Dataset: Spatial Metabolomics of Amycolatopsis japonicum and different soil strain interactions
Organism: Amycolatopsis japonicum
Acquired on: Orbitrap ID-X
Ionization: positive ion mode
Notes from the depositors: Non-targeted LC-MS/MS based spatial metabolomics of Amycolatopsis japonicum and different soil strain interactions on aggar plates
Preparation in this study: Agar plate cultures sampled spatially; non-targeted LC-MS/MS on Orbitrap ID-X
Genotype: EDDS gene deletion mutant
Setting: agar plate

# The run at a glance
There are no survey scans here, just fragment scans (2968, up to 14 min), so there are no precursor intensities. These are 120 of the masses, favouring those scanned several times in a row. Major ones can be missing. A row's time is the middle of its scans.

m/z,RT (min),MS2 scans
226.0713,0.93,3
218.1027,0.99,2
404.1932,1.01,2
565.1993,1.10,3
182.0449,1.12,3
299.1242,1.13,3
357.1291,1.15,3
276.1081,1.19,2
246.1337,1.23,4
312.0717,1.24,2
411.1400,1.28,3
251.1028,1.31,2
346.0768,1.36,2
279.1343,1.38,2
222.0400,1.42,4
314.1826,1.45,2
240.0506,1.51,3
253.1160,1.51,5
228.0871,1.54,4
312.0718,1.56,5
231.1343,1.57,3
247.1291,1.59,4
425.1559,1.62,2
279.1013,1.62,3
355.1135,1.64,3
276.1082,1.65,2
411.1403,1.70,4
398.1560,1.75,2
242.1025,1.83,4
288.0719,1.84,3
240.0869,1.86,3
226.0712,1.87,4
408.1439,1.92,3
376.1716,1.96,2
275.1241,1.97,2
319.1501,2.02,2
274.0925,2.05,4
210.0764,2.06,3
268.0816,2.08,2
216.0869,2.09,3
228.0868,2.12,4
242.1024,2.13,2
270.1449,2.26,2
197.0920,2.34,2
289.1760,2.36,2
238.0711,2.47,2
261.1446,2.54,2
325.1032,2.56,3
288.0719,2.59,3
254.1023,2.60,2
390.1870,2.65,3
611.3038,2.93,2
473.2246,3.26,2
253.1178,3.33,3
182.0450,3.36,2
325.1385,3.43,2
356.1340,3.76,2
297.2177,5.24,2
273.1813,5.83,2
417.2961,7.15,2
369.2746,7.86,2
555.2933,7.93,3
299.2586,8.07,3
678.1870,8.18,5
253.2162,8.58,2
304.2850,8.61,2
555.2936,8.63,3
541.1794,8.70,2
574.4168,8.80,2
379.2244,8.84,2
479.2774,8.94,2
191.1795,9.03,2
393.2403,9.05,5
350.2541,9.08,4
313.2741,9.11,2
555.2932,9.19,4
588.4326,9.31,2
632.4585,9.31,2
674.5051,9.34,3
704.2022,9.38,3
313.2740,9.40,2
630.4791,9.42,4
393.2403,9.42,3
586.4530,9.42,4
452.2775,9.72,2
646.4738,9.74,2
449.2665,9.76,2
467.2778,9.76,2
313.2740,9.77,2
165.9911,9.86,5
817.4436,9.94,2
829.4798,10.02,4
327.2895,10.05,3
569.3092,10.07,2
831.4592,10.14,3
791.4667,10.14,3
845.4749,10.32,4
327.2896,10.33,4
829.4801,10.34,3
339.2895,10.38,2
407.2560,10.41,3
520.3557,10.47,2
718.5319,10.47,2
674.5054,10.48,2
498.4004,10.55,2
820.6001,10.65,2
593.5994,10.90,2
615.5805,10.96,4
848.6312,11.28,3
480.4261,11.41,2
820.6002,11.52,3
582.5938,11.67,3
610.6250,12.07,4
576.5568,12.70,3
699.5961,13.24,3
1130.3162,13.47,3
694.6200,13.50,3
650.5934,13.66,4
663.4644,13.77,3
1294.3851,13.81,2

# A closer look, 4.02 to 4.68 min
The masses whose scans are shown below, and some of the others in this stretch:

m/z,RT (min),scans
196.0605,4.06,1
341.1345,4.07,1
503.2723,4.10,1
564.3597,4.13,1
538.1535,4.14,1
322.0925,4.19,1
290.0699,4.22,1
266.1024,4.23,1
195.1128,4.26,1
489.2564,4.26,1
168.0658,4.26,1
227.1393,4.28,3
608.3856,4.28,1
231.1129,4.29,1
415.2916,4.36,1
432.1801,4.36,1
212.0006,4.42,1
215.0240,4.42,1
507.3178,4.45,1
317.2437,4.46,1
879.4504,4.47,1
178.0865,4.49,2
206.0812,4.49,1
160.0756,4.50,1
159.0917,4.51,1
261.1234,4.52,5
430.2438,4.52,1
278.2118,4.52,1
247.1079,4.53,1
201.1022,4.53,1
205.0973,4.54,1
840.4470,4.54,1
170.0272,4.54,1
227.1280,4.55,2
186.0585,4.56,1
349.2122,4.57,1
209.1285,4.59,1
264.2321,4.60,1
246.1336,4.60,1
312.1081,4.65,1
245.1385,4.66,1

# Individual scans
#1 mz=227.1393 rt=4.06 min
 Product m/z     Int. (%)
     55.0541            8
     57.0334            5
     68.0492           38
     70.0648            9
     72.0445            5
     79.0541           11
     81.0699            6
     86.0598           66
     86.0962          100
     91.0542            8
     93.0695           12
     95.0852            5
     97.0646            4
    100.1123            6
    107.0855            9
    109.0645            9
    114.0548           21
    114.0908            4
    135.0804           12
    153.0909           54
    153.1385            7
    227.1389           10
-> Likely formula C11H18N2O3 ([M+H]+, ion C11H19N2O3+). Estimated probability 1.00. Likely class: Carboxylic acids and derivatives.
Candidates for C11H18N2O3 [M+H]+, with the chance of each: 11% CC(C)CC1NC(=O)C2C(O)CCN2C1=O; 89% not listed
Peaks: m/z 55.0541 C4H7+; m/z 57.0334 C3H5O+; m/z 68.0492 C4H6N+; m/z 70.0648 C4H8N+; m/z 72.0445 C3H6NO+; m/z 79.0541 C6H7+; m/z 81.0699 C6H9+; m/z 86.0598 C4H8NO+; m/z 86.0962 C5H12N+; m/z 91.0542 C7H7+; m/z 93.0695 C7H9+; m/z 95.0852 C7H11+; m/z 97.0646 C6H9O+; m/z 100.1123 C6H14N+; m/z 107.0855 C8H11+; m/z 109.0645 C7H9O+; m/z 114.0548 C5H8NO2+; m/z 114.0908 C6H12NO+; m/z 135.0804 C9H11O+ (C2H8N2O2 lost); m/z 153.0909 C9H13O2+ (C2H6N2O lost); m/z 153.1385 C9H17N2+ (C2H2O3 lost); m/z 227.1389 precursor

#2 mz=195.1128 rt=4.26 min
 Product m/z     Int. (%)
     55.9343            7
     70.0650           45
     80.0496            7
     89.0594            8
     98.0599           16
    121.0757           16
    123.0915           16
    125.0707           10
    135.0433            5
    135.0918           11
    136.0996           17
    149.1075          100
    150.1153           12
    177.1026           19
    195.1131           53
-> Ion formula C10H15N2O2+; adduct and structure open. Estimated probability 0.99.
Peaks: m/z 70.0650 C4H8N+; m/z 80.0496 C5H6N+; m/z 98.0599 C5H8NO+ (C5H7NO lost); m/z 121.0757 C7H9N2+ (C3H6O2 lost); m/z 123.0915 C7H11N2+ (C3H4O2 lost); m/z 125.0707 C6H9N2O+ (C4H6O lost); m/z 135.0433 C8H7O2+ (C2H8N2 lost); m/z 135.0918 C8H11N2+ (C2H4O2 lost); m/z 136.0996 C8H12N2+•; m/z 149.1075 C9H13N2+ (CH2O2 lost); m/z 150.1153 C9H14N2+•; m/z 177.1026 C10H13N2O+ (H2O lost); m/z 195.1131 precursor

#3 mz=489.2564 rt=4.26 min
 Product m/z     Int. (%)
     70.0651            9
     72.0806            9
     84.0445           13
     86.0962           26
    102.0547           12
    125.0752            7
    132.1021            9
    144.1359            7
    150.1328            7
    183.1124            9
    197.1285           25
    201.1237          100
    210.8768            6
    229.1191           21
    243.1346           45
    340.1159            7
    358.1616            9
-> Likely formula C21H36N4O9 ([M+H]+, ion C21H37N4O9+). Estimated probability 0.97.
Peaks: m/z 70.0651 C4H8N+; m/z 72.0806 C4H10N+; m/z 84.0445 C4H6NO+; m/z 86.0962 C5H12N+; m/z 102.0547 C4H8NO2+; m/z 132.1021 C6H14NO2+; m/z 183.1124 C9H15N2O2+; m/z 197.1285 C10H17N2O2+; m/z 201.1237 C9H17N2O3+; m/z 243.1346 C11H19N2O4+

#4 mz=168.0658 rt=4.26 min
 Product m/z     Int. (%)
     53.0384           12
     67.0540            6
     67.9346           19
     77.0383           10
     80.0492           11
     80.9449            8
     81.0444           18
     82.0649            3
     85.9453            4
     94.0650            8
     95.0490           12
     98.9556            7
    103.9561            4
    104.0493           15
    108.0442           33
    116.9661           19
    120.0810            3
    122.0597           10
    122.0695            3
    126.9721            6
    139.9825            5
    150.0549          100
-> Likely formula C8H9NO3 ([M+H]+, ion C8H10NO3+). Estimated probability 0.90.
Candidates for C8H9NO3 [M+H]+, with the chance of each: 7% 4-Methyl-3-hydroxyanthranilic acid, Cc1ccc(C(=O)O)c(N)c1O; 5% Pyridoxal, Cc1ncc(CO)c(C=O)c1O; 4% 2-Amino-3-methoxybenzoic acid, COc1cccc(C(=O)O)c1N; 84% not listed
Peaks: m/z 53.0384 C4H5+; m/z 67.0540 C5H7+; m/z 77.0383 C6H5+ (C2H5NO3 lost); m/z 80.0492 C5H6N+ (C3H4O3 lost); m/z 94.0650 C6H8N+ (C2H2O3 lost); m/z 95.0490 C6H7O+ (C2H3NO2 lost); m/z 104.0493 C7H6N+ (CH2O2 + H2O lost); m/z 108.0442 C6H6NO+ (C2H4O2 lost); m/z 122.0597 C7H8NO+ (CH2O2 lost); m/z 150.0549 C8H8NO2+ (H2O lost)

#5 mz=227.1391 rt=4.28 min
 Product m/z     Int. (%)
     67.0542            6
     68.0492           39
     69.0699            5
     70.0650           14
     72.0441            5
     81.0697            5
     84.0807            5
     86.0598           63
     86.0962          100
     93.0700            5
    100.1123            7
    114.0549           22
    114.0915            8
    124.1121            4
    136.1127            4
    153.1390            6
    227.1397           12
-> Formula C11H18N2O3, ion [M+H]+. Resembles cyclo(L-Leu-L-4-Hyp) (CC(C)CC1NC(=O)C2CC(O)CN2C1=O) but not peak for peak; possibly an isomer.
Peaks: m/z 67.0542 C5H7+; m/z 68.0492 C4H6N+; m/z 69.0699 C5H9+; m/z 70.0650 C4H8N+; m/z 72.0441 C3H6NO+; m/z 81.0697 C6H9+; m/z 86.0598 C4H8NO+; m/z 86.0962 C5H12N+; m/z 93.0700 C7H9+; m/z 114.0549 C5H8NO2+; m/z 114.0915 C6H12NO+; m/z 124.1121 C8H14N+; m/z 136.1127 C9H14N+ (C2H5NO3 lost); m/z 153.1390 C9H17N2+ (C2H2O3 lost); m/z 227.1397 precursor

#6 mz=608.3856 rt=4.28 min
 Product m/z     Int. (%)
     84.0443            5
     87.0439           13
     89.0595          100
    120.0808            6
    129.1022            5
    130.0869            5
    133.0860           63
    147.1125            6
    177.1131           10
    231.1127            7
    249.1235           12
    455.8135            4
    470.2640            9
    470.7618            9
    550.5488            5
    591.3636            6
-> [M+NH4]+ of C26H54O14: HO-PEG13-OH, OCCOCCOCCOCCOCCOCCOCCOCCOCCOCCOCCOCCOCCO. Estimated probability 0.93. Likely class: Organooxygen compounds.
Candidates for C26H54O14 [M+NH4]+, with the chance of each: 93% HO-PEG13-OH, OCCOCCOCCOCCOCCOCCOCCOCCOCCOCCOCCOCCOCCO; 7% not listed
Peaks: m/z 87.0439 C4H7O2+; m/z 89.0595 C4H9O2+; m/z 133.0860 C6H13O3+

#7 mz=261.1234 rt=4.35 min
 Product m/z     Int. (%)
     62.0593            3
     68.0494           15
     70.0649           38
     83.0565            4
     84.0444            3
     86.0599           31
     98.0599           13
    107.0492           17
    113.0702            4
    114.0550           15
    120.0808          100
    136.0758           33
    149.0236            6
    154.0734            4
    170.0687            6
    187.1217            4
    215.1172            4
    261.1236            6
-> Likely formula C14H16N2O3 ([M+H]+, ion C14H17N2O3+). Estimated probability 0.94.
Peaks: m/z 68.0494 C4H6N+; m/z 70.0649 C4H8N+; m/z 86.0599 C4H8NO+; m/z 98.0599 C5H8NO+; m/z 107.0492 C7H7O+; m/z 114.0550 C5H8NO2+; m/z 120.0808 C8H10N+; m/z 136.0758 C8H10NO+; m/z 149.0236 C8H5O3+; m/z 261.1236 precursor

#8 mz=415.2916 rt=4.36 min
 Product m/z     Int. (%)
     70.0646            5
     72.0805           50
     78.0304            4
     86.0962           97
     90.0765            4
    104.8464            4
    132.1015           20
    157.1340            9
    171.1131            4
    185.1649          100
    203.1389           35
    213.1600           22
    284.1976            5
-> Likely formula C20H38N4O5 ([M+H]+, ion C20H39N4O5+). Estimated probability 0.99. Likely class: Polypeptides.
Peaks: m/z 70.0646 C4H8N+; m/z 72.0805 C4H10N+; m/z 86.0962 C5H12N+; m/z 132.1015 C6H14NO2+; m/z 157.1340 C8H17N2O+; m/z 185.1649 C10H21N2O+; m/z 203.1389 C9H19N2O3+; m/z 213.1600 C11H21N2O2+

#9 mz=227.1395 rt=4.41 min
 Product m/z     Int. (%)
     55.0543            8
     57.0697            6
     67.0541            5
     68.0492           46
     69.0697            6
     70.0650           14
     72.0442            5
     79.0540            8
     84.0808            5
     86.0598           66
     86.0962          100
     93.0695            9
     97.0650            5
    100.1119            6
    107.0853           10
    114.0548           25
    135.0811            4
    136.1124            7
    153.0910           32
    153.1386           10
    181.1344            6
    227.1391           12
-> Likely formula C11H18N2O3 ([M+H]+, ion C11H19N2O3+). Estimated probability 1.00.
Candidates for C11H18N2O3 [M+H]+, with the chance of each: 11% CC(C)CC1NC(=O)C2C(O)CCN2C1=O; 89% not listed
Peaks: m/z 55.0543 C4H7+; m/z 57.0697 C4H9+; m/z 67.0541 C5H7+; m/z 68.0492 C4H6N+; m/z 69.0697 C5H9+; m/z 70.0650 C4H8N+; m/z 72.0442 C3H6NO+; m/z 79.0540 C6H7+; m/z 84.0808 C5H10N+; m/z 86.0598 C4H8NO+; m/z 86.0962 C5H12N+; m/z 93.0695 C7H9+; m/z 97.0650 C6H9O+; m/z 100.1119 C6H14N+; m/z 107.0853 C8H11+; m/z 114.0548 C5H8NO2+; m/z 135.0811 C9H11O+ (C2H8N2O2 lost); m/z 136.1124 C9H14N+ (C2H5NO3 lost); m/z 153.0910 C9H13O2+ (C2H6N2O lost); m/z 153.1386 C9H17N2+ (C2H2O3 lost); m/z 227.1391 precursor

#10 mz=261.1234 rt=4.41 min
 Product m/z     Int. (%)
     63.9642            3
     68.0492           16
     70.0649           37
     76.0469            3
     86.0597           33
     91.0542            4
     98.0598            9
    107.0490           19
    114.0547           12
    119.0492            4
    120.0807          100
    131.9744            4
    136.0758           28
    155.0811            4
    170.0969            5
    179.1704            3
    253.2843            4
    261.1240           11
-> Ion formula C14H17N2O3+; adduct and structure open. Estimated probability 1.00.
Peaks: m/z 68.0492 C4H6N+; m/z 70.0649 C4H8N+; m/z 86.0597 C4H8NO+; m/z 98.0598 C5H8NO+; m/z 107.0490 C7H7O+; m/z 114.0547 C5H8NO2+; m/z 120.0807 C8H10N+; m/z 136.0758 C8H10NO+; m/z 170.0969 C12H12N+ (C2H5NO3 lost); m/z 261.1240 precursor

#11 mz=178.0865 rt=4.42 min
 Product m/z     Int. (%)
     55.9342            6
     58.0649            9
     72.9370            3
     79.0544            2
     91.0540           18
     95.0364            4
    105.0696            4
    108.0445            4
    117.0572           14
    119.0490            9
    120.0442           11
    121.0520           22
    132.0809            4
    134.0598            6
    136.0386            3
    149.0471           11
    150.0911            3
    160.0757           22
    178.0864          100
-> Ion formula C10H12NO2+; adduct and structure open. Estimated probability 0.99.
Peaks: m/z 58.0649 C3H8N+; m/z 79.0544 C6H7+ (C4H5NO2 lost); m/z 91.0540 C7H7+ (C3H5NO2 lost); m/z 95.0364 C5H5NO+•; m/z 105.0696 C8H9+ (C2H3NO2 lost); m/z 108.0445 C6H6NO+ (C4H6O lost); m/z 117.0572 C8H7N+•; m/z 119.0490 C8H7O+ (C2H5NO lost); m/z 120.0442 C7H6NO+ (C3H6O lost); m/z 121.0520 C7H7NO+•; m/z 132.0809 C9H10N+ (CH2O2 lost); m/z 134.0598 C8H8NO+ (C2H4O lost); m/z 136.0386 C7H6NO2+ (C3H6 lost); m/z 149.0471 C8H7NO2+•; m/z 150.0911 C9H12NO+ (CO lost); m/z 160.0757 C10H10NO+ (H2O lost); m/z 178.0864 precursor

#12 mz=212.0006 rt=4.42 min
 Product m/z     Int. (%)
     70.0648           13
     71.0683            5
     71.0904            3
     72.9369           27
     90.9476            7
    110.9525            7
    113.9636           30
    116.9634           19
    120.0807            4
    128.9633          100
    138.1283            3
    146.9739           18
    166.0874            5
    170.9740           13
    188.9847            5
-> Reads as inorganic or metal-containing ion. Estimated probability 0.65.

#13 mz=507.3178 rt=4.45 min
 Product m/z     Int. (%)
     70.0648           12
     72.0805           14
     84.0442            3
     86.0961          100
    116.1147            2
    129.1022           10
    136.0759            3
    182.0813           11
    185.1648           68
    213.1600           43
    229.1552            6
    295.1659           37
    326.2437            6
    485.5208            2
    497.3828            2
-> Likely formula C26H42N4O6 ([M+H]+, ion C26H43N4O6+). Estimated probability 0.99. Likely class: Polypeptides.
Peaks: m/z 70.0648 C4H8N+; m/z 72.0805 C4H10N+; m/z 86.0961 C5H12N+; m/z 129.1022 C6H13N2O+; m/z 182.0813 C9H12NO3+; m/z 185.1648 C10H21N2O+; m/z 213.1600 C11H21N2O2+; m/z 229.1552 C11H21N2O3+; m/z 295.1659 C15H23N2O4+; m/z 326.2437 C17H32N3O3+

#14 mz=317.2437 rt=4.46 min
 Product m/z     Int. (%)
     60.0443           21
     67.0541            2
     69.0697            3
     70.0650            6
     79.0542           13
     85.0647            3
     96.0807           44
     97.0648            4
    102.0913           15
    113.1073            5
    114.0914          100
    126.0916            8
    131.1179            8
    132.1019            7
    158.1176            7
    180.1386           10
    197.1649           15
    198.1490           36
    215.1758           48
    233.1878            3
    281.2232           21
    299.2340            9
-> Likely formula C16H32N2O4 ([M+H]+, ion C16H33N2O4+). Estimated probability 0.98.
Peaks: m/z 60.0443 C2H6NO+; m/z 70.0650 C4H8N+; m/z 79.0542 C6H7+; m/z 96.0807 C6H10N+; m/z 97.0648 C6H9O+; m/z 102.0913 C5H12NO+; m/z 113.1073 C6H13N2+; m/z 114.0914 C6H12NO+; m/z 126.0916 C7H12NO+; m/z 131.1179 C6H15N2O+; m/z 132.1019 C6H14NO2+; m/z 158.1176 C8H16NO2+; m/z 197.1649 C11H21N2O+; m/z 198.1490 C11H20NO2+; m/z 215.1758 C11H23N2O2+

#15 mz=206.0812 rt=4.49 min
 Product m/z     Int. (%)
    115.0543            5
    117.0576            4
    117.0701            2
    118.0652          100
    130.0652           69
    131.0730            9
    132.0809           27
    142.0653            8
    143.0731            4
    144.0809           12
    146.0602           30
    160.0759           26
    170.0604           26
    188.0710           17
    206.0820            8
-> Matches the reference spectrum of Indolelactic acid. Formula C11H11NO3, ion [M+H]+, structure c1ccc2[nH]cc(CC(O)C(=O)O)c2c1. Class: Indoles and derivatives.
Peaks: m/z 115.0543 C9H7+ (C2H5NO3 lost); m/z 118.0652 C8H8N+ (C3H4O3 lost); m/z 130.0652 C9H8N+ indolylmethyl (quinolinium); m/z 132.0809 C9H10N+ (C2H2O3 lost); m/z 142.0653 C10H8N+ (CH2O2 + H2O lost); m/z 144.0809 C10H10N+ (CH2O3 lost); m/z 146.0602 C9H8NO+ (C2H4O2 lost); m/z 160.0759 C10H10NO+ (CH2O2 lost); m/z 170.0604 C11H8NO+ (2 H2O lost); m/z 188.0710 C11H10NO2+ (H2O lost); m/z 206.0820 precursor

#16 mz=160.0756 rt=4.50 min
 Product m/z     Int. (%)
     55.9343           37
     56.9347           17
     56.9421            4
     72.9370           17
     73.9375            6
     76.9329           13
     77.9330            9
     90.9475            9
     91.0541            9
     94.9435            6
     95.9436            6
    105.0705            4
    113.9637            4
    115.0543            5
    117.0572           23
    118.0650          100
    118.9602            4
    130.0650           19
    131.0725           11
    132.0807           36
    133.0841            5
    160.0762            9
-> Ion formula C10H10NO+; adduct and structure open. May be an in-source fragment. Estimated probability 0.94.
Peaks: m/z 91.0541 C7H7+ (C3H3NO lost); m/z 115.0543 C9H7+ (CH3NO lost); m/z 117.0572 C8H7N+•; m/z 118.0650 C8H8N+ (C2H2O lost); m/z 130.0650 C9H8N+ (CH2O lost); m/z 131.0725 C9H9N+•; m/z 132.0807 C9H10N+ (CO lost); m/z 160.0762 precursor

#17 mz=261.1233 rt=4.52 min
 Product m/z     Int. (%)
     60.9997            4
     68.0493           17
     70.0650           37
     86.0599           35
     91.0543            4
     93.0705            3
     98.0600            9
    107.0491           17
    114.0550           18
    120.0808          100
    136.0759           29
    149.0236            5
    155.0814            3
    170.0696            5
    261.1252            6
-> Ion formula C14H17N2O3+; adduct and structure open. Estimated probability 1.00. Likely class: Carboxylic acids and derivatives.
Peaks: m/z 68.0493 C4H6N+; m/z 70.0650 C4H8N+; m/z 86.0599 C4H8NO+; m/z 91.0543 C7H7+; m/z 98.0600 C5H8NO+; m/z 107.0491 C7H7O+; m/z 114.0550 C5H8NO2+; m/z 120.0808 C8H10N+; m/z 136.0759 C8H10NO+; m/z 149.0236 C8H5O3+; m/z 261.1252 precursor

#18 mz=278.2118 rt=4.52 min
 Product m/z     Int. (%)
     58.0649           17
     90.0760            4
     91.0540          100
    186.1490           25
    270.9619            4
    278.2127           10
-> Likely formula C17H28NO2 ([M]+, ion C17H28NO2+). Estimated probability 0.91.
Candidates for C17H28NO2 [M]+, with the chance of each: 24% C[N+](C)(CCCCCCCC(=O)O)Cc1ccccc1 (in silico); 76% not listed
Peaks: m/z 58.0649 C3H8N+; m/z 91.0540 C7H7+; m/z 186.1490 C10H20NO2+ (C7H8 lost); m/z 278.2127 precursor

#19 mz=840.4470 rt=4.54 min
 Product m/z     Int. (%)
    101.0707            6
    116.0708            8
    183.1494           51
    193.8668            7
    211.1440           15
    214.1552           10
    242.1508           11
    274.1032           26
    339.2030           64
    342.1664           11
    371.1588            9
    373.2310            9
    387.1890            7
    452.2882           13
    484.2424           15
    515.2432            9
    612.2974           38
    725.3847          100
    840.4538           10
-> Low-mass fragments fit 116.0708 C5H10NO2+, 101.0707 C4H9N2O+.

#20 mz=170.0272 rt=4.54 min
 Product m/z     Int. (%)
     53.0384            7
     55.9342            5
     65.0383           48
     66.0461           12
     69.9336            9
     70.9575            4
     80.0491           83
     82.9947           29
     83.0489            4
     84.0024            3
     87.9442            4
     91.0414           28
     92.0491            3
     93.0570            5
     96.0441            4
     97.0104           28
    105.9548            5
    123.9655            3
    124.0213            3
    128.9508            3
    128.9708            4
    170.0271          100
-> Likely formula C7H7NO2S ([M+H]+, ion C7H8NO2S+). Estimated probability 0.87.
Peaks: m/z 53.0384 C4H5+; m/z 65.0383 C5H5+; m/z 80.0491 C5H6N+ (C2H2O2S lost); m/z 82.9947 C4H3S+ (C3H5NO2 lost); m/z 83.0489 C5H7O+ (C2HNOS lost); m/z 91.0414 C6H5N+•; m/z 92.0491 C6H6N+ (CH2O2S lost); m/z 96.0441 C5H6NO+ (C2H2OS lost); m/z 97.0104 C5H5S+ (C2H3NO2 lost); m/z 170.0271 precursor

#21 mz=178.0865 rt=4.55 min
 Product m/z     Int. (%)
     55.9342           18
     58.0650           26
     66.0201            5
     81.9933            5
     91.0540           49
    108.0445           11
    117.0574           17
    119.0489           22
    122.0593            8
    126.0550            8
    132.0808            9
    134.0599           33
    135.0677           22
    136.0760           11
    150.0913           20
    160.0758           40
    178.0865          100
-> Ion formula C10H12NO2+; adduct and structure open. Estimated probability 1.00.
Peaks: m/z 58.0650 C3H8N+; m/z 91.0540 C7H7+ (C3H5NO2 lost); m/z 108.0445 C6H6NO+ (C4H6O lost); m/z 117.0574 C8H7N+•; m/z 119.0489 C8H7O+ (C2H5NO lost); m/z 122.0593 C7H8NO+ (C3H4O lost); m/z 126.0550 C6H8NO2+ (C4H4 lost); m/z 132.0808 C9H10N+ (CH2O2 lost); m/z 134.0599 C8H8NO+ (C2H4O lost); m/z 135.0677 C8H9NO+•; m/z 136.0760 C8H10NO+ (C2H2O lost); m/z 150.0913 C9H12NO+ (CO lost); m/z 160.0758 C10H10NO+ (H2O lost); m/z 178.0865 precursor

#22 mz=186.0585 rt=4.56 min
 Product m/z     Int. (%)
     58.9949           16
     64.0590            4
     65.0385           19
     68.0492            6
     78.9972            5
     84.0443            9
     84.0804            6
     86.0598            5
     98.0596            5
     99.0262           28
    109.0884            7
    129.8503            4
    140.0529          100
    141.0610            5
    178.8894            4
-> Likely formula C8H11NO2S ([M+H]+, ion C8H12NO2S+). Estimated probability 0.91.
Peaks: m/z 58.9949 C2H3S+; m/z 65.0385 C5H5+; m/z 68.0492 C4H6N+; m/z 84.0443 C4H6NO+; m/z 84.0804 C5H10N+; m/z 86.0598 C4H8NO+ (C4H4OS lost); m/z 98.0596 C5H8NO+ (C3H4OS lost); m/z 99.0262 C5H7S+ (C3H5NO2 lost); m/z 140.0529 C7H10NS+ (CH2O2 lost)

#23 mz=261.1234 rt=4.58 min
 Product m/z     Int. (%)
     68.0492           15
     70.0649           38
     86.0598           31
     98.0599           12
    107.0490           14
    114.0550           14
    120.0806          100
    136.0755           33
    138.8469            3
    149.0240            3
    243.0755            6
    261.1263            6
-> Likely formula C14H16N2O3 ([M+H]+, ion C14H17N2O3+). Estimated probability 0.94. Likely class: Carboxylic acids and derivatives.
Peaks: m/z 68.0492 C4H6N+; m/z 70.0649 C4H8N+; m/z 86.0598 C4H8NO+; m/z 98.0599 C5H8NO+; m/z 107.0490 C7H7O+; m/z 114.0550 C5H8NO2+; m/z 120.0806 C8H10N+; m/z 136.0755 C8H10NO+

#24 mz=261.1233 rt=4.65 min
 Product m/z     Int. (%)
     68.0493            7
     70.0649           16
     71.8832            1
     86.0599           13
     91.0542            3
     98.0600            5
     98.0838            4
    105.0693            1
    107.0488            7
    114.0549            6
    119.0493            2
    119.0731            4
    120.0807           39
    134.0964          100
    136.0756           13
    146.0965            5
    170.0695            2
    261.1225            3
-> Likely formula C14H16N2O3 ([M+H]+, ion C14H17N2O3+). Estimated probability 0.94. Likely class: Carboxylic acids and derivatives.
Candidates for C14H16N2O3 [M+H]+, with the chance of each: 13% cyclo(Phe-4-Hyp), O=C1C(Cc2ccccc2)N=C(O)C2CC(O)CN12; 8% cyclo(tyrosyl-prolyl), O=C1NC(Cc2ccc(O)cc2)C(=O)N2CCCC12; 7% cyclo(-L-Phe-D-6-Hyp), O=C1C(Cc2ccccc2)N=C(O)C2(O)CCCN12; 72% not listed
Peaks: m/z 68.0493 C4H6N+; m/z 70.0649 C4H8N+; m/z 86.0599 C4H8NO+; m/z 98.0600 C5H8NO+; m/z 107.0488 C7H7O+; m/z 114.0549 C5H8NO2+; m/z 120.0807 C8H10N+; m/z 134.0964 C9H12N+; m/z 136.0756 C8H10NO+; m/z 146.0965 C10H12N+; m/z 261.1225 precursor

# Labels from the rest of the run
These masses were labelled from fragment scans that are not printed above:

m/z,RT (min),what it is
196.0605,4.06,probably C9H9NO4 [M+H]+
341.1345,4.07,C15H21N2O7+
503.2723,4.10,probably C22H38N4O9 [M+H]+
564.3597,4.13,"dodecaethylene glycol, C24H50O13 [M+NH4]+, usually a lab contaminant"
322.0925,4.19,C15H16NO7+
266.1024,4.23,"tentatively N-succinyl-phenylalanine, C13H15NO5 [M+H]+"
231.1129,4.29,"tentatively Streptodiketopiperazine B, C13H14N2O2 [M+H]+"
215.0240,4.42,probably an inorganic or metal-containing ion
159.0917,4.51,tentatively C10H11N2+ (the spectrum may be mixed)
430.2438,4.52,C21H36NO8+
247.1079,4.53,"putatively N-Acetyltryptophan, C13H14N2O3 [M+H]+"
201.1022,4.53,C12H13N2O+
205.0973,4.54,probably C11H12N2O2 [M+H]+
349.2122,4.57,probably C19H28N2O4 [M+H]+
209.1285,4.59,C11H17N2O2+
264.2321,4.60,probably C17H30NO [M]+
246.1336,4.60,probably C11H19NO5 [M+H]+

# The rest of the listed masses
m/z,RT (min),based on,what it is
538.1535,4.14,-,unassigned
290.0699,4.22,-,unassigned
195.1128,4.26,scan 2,C10H15N2O2+
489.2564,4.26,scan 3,probably C21H36N4O9 [M+H]+
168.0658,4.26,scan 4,probably C8H9NO3 [M+H]+
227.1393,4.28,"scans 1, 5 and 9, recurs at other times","tentatively cyclo(L-Leu-L-4-Hyp) or an isomer, C11H18N2O3 [M+H]+ (perhaps background, or a peak's tail)"
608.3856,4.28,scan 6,"HO-PEG13-OH, C26H54O14 [M+NH4]+, usually a lab contaminant"
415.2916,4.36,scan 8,probably C20H38N4O5 [M+H]+
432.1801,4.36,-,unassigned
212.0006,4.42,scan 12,probably an inorganic or metal-containing ion
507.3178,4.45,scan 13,probably C26H42N4O6 [M+H]+
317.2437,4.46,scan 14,probably C16H32N2O4 [M+H]+
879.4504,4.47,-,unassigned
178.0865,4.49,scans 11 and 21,C10H12NO2+
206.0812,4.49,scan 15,"putatively Indolelactic acid, C11H11NO3 [M+H]+"
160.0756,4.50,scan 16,probably C10H10NO+
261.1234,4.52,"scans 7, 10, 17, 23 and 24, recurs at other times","probably C14H16N2O3 [M+H]+ (perhaps background, or a peak's tail)"
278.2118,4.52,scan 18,probably C17H28NO2 [M]+
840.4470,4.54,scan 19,unassigned
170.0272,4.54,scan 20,probably C7H7NO2S [M+H]+
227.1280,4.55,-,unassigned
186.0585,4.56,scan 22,probably C8H11NO2S [M+H]+
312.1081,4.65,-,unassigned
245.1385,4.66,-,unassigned